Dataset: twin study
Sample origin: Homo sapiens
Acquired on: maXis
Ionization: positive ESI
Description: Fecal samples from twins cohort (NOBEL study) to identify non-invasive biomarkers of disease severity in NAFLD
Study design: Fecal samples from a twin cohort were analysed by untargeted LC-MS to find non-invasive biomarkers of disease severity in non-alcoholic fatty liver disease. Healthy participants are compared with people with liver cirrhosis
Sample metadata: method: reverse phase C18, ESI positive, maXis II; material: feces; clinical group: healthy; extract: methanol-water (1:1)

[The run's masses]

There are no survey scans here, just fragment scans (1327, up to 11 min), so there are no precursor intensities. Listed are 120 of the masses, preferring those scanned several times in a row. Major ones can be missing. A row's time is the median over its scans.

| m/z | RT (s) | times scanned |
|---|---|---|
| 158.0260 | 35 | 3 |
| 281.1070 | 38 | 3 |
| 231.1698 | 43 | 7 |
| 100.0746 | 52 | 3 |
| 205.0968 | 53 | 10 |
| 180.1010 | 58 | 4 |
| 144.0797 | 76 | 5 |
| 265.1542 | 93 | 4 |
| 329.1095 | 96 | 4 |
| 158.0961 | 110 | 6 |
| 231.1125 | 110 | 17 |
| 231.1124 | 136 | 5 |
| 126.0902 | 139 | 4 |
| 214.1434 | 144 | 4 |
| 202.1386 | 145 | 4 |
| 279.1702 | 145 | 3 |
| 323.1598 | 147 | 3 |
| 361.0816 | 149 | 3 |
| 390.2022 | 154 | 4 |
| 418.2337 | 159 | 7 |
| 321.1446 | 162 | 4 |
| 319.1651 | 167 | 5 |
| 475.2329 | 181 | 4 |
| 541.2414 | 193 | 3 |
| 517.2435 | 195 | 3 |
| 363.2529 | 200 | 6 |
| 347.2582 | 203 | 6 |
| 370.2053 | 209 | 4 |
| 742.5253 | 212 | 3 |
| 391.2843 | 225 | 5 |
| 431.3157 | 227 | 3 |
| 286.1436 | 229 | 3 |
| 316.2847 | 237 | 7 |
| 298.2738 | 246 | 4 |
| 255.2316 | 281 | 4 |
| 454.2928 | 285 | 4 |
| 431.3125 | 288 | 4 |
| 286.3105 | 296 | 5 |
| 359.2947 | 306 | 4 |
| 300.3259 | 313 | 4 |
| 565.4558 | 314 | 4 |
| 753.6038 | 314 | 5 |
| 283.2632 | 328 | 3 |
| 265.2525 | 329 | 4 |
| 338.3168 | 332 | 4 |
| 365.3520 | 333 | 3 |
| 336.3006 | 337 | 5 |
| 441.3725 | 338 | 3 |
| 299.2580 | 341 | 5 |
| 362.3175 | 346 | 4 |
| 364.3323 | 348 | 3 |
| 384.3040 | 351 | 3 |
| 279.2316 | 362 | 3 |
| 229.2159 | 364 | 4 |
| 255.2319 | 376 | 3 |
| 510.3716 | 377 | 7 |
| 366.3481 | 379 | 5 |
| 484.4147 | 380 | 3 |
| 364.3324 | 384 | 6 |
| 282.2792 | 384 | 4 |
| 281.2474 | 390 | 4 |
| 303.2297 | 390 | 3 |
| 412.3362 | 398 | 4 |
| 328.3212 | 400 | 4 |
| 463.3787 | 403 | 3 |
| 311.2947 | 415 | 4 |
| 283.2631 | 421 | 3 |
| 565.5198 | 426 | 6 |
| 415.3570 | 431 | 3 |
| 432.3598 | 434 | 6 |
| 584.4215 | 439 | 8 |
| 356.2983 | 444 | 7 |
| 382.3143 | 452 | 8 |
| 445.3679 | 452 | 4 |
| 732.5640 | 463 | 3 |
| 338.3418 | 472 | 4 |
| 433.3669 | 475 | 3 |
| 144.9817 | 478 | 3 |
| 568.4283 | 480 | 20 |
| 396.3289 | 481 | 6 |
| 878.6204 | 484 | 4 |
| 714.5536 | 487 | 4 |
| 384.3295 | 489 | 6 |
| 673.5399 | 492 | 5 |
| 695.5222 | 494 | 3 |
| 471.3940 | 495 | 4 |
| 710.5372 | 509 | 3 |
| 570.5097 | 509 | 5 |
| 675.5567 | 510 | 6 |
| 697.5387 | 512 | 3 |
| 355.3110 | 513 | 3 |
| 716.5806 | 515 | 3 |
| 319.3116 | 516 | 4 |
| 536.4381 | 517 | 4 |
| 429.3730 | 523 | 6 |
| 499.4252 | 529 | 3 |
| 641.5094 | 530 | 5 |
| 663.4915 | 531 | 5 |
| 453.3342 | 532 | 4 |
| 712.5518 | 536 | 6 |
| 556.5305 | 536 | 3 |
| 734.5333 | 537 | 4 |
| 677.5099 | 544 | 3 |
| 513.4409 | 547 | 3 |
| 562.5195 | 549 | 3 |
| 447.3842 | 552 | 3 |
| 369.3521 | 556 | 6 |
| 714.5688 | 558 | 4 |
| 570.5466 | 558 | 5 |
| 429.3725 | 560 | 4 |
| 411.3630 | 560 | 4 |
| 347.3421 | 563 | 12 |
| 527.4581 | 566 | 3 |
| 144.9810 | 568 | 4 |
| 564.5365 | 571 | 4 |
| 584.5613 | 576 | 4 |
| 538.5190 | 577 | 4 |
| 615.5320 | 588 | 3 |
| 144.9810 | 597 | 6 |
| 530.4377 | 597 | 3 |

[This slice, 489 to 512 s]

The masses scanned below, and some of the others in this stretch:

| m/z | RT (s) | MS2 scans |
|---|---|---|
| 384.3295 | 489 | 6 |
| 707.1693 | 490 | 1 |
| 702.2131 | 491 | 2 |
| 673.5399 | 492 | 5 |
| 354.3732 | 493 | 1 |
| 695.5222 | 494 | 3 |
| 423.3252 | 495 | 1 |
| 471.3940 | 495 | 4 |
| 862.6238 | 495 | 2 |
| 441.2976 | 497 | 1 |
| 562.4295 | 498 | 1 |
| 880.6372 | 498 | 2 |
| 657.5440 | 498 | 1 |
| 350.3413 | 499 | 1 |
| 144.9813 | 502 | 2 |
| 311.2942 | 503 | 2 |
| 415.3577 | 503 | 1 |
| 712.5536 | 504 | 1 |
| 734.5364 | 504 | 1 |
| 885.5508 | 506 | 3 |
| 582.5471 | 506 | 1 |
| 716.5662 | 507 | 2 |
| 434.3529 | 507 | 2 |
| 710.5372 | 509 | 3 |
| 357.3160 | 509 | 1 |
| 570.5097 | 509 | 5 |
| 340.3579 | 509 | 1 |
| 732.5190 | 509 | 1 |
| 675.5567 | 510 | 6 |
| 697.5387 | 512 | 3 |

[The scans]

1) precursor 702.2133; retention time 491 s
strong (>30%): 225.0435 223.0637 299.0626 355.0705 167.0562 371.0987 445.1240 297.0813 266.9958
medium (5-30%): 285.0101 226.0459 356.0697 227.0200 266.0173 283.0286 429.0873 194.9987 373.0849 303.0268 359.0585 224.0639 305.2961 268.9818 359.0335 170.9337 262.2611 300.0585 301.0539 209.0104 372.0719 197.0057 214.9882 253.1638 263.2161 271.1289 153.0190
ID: Reads as siloxane background ion. A better scan would help confirm this.

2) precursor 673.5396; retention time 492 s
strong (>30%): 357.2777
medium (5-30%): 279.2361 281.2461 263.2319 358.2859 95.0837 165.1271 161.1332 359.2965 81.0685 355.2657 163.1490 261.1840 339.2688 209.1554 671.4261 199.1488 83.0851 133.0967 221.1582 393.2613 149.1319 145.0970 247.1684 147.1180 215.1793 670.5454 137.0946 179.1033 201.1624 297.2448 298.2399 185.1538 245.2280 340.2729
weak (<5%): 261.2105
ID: Tentatively CCCCCCCCC=CCCCCCCCC(=O)OC1CCC2(C)C(C1)CC(O)C1C2CC(O)C2(C)C(C(C)CCC(=O)O)CCC12 or a related isomer (C42H72O6, [M+H]+). A better scan would help confirm this.

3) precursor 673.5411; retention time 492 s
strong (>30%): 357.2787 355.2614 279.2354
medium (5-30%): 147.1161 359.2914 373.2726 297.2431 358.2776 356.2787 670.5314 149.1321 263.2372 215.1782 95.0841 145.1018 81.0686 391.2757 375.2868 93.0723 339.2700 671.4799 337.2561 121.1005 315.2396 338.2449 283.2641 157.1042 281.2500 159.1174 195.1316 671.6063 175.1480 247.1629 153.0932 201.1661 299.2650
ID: Ion formula C42H73O6+; adduct and structure open.

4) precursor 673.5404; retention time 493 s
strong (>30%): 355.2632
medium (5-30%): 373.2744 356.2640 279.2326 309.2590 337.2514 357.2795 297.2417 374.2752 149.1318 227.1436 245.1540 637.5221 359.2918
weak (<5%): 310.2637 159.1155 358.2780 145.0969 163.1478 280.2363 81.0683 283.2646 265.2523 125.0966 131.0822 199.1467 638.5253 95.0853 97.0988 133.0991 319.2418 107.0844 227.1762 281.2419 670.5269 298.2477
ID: Best ion formula, uncertain: C42H73O6+. A better scan would help confirm this.

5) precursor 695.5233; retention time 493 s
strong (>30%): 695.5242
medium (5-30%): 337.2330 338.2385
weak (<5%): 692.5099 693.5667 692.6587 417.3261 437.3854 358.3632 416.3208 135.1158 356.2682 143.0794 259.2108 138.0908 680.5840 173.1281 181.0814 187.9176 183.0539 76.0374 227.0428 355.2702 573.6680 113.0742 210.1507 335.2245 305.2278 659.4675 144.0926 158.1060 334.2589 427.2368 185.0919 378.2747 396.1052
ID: Comes out with scan 2, and together they fit one molecule, C42H72O6, as [M+H]+ there and [M+Na]+ here. From this scan alone: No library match. Formula: undetermined. Fragments with one fitting formula: 138.0908 C8H12NO+, 135.1158 C10H15+.

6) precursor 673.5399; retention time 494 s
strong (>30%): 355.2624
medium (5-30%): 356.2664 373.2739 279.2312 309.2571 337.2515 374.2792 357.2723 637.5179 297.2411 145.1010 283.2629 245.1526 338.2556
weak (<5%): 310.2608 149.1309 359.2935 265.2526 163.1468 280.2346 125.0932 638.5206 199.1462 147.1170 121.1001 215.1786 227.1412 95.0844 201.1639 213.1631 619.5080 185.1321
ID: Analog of *OC1CCC2(C)C(C1)CC(O)C1C2CC(O)C2(C)C(C(C)CCC(=O)O)CCC12 with * = one 20:2 acyl chain; mass difference -26.0157, -C2H2. Ion C42H73O6+, neutral C42H72O6. Most simply C2H2 fewer, position undetermined. The scaffold is a hypothesis.

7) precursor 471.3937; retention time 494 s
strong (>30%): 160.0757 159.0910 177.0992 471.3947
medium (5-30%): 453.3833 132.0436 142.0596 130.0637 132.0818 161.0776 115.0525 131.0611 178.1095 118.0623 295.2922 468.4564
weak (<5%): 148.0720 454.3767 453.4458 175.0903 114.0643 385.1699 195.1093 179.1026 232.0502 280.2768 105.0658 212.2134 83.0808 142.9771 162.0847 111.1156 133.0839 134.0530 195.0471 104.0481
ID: Tentatively N-arachinoyl-5-hydroxytryptamide, CCCCCCCCCCCCCCCCCCCC(=O)NCCc1c[nH]c2ccc(O)cc12 or a related isomer (C30H50N2O2, [M+H]+). A better scan would help confirm this.
Ranked candidates for C30H50N2O2 [M+H]+: N-arachinoyl-5-hydroxytryptamide, CCCCCCCCCCCCCCCCCCCC(=O)NCCc1c[nH]c2ccc(O)cc12 (46%); not listed (54%)

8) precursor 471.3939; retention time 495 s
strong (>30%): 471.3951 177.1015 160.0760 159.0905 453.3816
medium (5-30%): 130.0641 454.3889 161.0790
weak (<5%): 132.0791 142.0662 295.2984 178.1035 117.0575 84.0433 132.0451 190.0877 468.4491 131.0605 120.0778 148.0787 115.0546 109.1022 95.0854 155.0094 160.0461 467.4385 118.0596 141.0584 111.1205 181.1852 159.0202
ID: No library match. Formula: undetermined. Neutral losses: H2O to 453.3816. Fragments with one fitting formula: 159.0905 C10H11N2+, 130.0641 C9H8N+, 84.0433 C4H6NO+.

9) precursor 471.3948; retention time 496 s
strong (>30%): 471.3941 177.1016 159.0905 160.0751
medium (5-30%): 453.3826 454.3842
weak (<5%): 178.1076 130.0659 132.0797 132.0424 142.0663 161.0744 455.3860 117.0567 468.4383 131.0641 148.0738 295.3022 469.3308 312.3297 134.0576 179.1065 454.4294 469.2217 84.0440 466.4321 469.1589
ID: C30H50N2O2, [M+H]+: N-arachinoyl-5-hydroxytryptamide or an isomer (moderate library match). CCCCCCCCCCCCCCCCCCCC(=O)NCCc1c[nH]c2ccc(O)cc12 Chain, branch and double-bond positions are not determined.

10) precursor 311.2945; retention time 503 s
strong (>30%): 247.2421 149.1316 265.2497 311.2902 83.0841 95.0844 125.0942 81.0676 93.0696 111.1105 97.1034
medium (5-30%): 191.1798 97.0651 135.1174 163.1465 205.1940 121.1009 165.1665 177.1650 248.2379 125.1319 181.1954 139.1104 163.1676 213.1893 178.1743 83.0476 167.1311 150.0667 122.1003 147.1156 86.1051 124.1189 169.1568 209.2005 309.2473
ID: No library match. Formula: undetermined. Fragments with one fitting formula: 125.1319 C9H17+, 95.0844 C7H11+, 93.0696 C7H9+.

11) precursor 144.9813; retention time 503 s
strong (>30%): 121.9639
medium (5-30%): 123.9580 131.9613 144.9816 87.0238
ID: Reads as inorganic or metal-containing ion.

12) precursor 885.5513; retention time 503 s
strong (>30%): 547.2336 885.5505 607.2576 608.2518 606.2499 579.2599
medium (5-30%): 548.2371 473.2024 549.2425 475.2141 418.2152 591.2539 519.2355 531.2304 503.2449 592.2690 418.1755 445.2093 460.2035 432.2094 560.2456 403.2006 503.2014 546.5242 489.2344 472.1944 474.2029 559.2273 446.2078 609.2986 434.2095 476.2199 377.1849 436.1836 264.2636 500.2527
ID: Ion C55H73N4O6+, likely [M+H]+ of C55H72N4O6; structure open. Class: Tetrapyrroles and derivatives.
Ranked candidates for C55H72N4O6 [M+H]+: Pheophytin-b, C=Cc1c(C)c2cc3nc(c4c5[nH]c(cc6nc(cc1[nH]2)C(C=O)=C6CC)c(C)c5C(=O)C4C(=O)OC)C(CCC(=O)OCC=C(C)CCCC(C)CCCC(C)CCCC(C)C)C3C (22%); C=CC1=C(C)c2cc3[nH]c(c4c5nc(cc6[nH]c(cc1n2)c(C=O)c6CC)C(C)=C5C(=O)C4C(=O)OC)C(CCC(=O)OCC=C(C)CCCC(C)CCCC(C)CCCC(C)C)C3C (8%); C=CC1=C(C)C2=NC1=CC1=NC(=C(CC)C1=CO)C=c1[nH]c3c(c1C)C(=O)C(C(=O)OC)C=3C1=NC(=C2)C(C)C1CCC(=O)OCC=C(C)CCCC(C)CCCC(C)CCCC(C)C (7%); C=Cc1c(C=O)c2cc3nc(c4c5[nH]c(cc6nc(cc1[nH]2)C(C)=C6CC)c(C)c5C(=O)C4C(=O)OC)C(CCC(=O)OCC=C(C)CCCC(C)CCCC(C)CCCC(C)C)C3C (4%); not listed (59%)

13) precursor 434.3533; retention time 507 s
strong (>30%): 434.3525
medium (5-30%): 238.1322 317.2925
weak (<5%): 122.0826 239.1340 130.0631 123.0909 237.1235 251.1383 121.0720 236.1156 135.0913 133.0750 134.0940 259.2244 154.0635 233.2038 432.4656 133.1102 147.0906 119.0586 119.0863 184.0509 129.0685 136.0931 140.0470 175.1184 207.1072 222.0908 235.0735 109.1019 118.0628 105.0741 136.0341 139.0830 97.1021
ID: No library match. Formula candidates: C29H44N3+, score 0.28. Fragments with one fitting formula: 147.0906 C9H11N2+, 135.0913 C8H11N2+, 133.0750 C8H9N2+, 129.0685 C10H9+, 123.0909 C7H11N2+.

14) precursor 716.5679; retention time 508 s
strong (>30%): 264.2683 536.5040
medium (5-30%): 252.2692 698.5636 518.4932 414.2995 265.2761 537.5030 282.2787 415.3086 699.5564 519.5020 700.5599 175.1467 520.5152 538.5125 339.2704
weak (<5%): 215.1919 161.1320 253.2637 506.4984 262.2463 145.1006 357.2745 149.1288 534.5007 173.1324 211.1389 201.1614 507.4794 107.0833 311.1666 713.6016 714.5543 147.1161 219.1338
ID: Ion formula C40H78NO9+; adduct and structure open. A better scan would help confirm this.

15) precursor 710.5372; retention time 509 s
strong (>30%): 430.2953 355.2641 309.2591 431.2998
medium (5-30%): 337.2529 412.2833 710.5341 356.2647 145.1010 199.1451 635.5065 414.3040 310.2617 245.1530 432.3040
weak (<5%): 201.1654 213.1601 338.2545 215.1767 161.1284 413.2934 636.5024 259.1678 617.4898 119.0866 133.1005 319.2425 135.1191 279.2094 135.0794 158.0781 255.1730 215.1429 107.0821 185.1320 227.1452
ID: Best ion formula, uncertain: C44H72NO6+. A better scan would help confirm this.

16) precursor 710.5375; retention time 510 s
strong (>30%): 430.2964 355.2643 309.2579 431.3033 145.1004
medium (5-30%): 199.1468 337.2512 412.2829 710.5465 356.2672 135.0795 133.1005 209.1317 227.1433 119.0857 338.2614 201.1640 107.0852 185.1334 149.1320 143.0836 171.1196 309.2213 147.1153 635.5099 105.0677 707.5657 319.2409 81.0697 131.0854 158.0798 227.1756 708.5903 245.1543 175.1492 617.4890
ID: Best ion formula, uncertain: C44H72NO6+. A better scan would help confirm this.

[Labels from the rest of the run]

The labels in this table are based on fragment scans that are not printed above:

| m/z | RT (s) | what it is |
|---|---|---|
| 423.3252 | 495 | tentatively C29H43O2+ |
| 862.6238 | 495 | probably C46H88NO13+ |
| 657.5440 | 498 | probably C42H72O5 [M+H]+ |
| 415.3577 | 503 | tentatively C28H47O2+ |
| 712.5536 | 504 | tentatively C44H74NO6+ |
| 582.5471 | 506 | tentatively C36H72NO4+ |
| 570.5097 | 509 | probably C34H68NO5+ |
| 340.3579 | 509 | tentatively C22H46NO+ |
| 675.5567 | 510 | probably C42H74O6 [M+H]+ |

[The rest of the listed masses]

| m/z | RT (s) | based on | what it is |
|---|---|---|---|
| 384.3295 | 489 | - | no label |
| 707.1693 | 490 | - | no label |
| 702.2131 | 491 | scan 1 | probably a siloxane background ion |
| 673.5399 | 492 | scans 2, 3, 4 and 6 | tentatively CCCCCCCCC=CCCCCCCCC(=O)OC1CCC2(C)C(C1)CC(O)C1C2CC(O)C2(C)C(C(C)CCC(=O)O)CCC12 or an isomer, C42H72O6 [M+H]+ |
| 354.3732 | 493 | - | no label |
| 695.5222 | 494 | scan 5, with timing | probably [M+Na]+ of the molecule that gives 673.5399 (C42H72O6) |
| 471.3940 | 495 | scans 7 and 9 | tentatively N-arachinoyl-5-hydroxytryptamide or an isomer, C30H50N2O2 [M+H]+ |
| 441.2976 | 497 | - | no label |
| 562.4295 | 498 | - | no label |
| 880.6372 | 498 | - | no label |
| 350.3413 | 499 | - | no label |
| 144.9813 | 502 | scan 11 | probably an inorganic or metal-containing ion |
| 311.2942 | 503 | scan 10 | no label |
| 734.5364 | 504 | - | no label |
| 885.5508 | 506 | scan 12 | probably C55H72N4O6 [M+H]+ |
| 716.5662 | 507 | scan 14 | probably C40H78NO9+ |
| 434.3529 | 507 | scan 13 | no label |
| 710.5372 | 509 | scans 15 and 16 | tentatively C44H72NO6+ |
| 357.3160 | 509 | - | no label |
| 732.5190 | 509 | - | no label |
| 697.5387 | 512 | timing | probably [M+Na]+ of the molecule that gives 675.5567 (C42H74O6) |

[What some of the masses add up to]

- At 492 s, 2 masses probably come from one molecule, tentatively CCCCCCCCC=CCCCCCCCC(=O)OC1CCC2(C)C(C1)CC(O)C1C2CC(O)C2(C)C(C(C)CCC(=O)O)CCC12 or an isomer (C42H72O6): 673.5399 [M+H]+ and 695.5222 [M+Na]+.
- At 510 s, 2 masses probably come from one molecule, C42H74O6: 675.5567 [M+H]+ and 697.5387 [M+Na]+.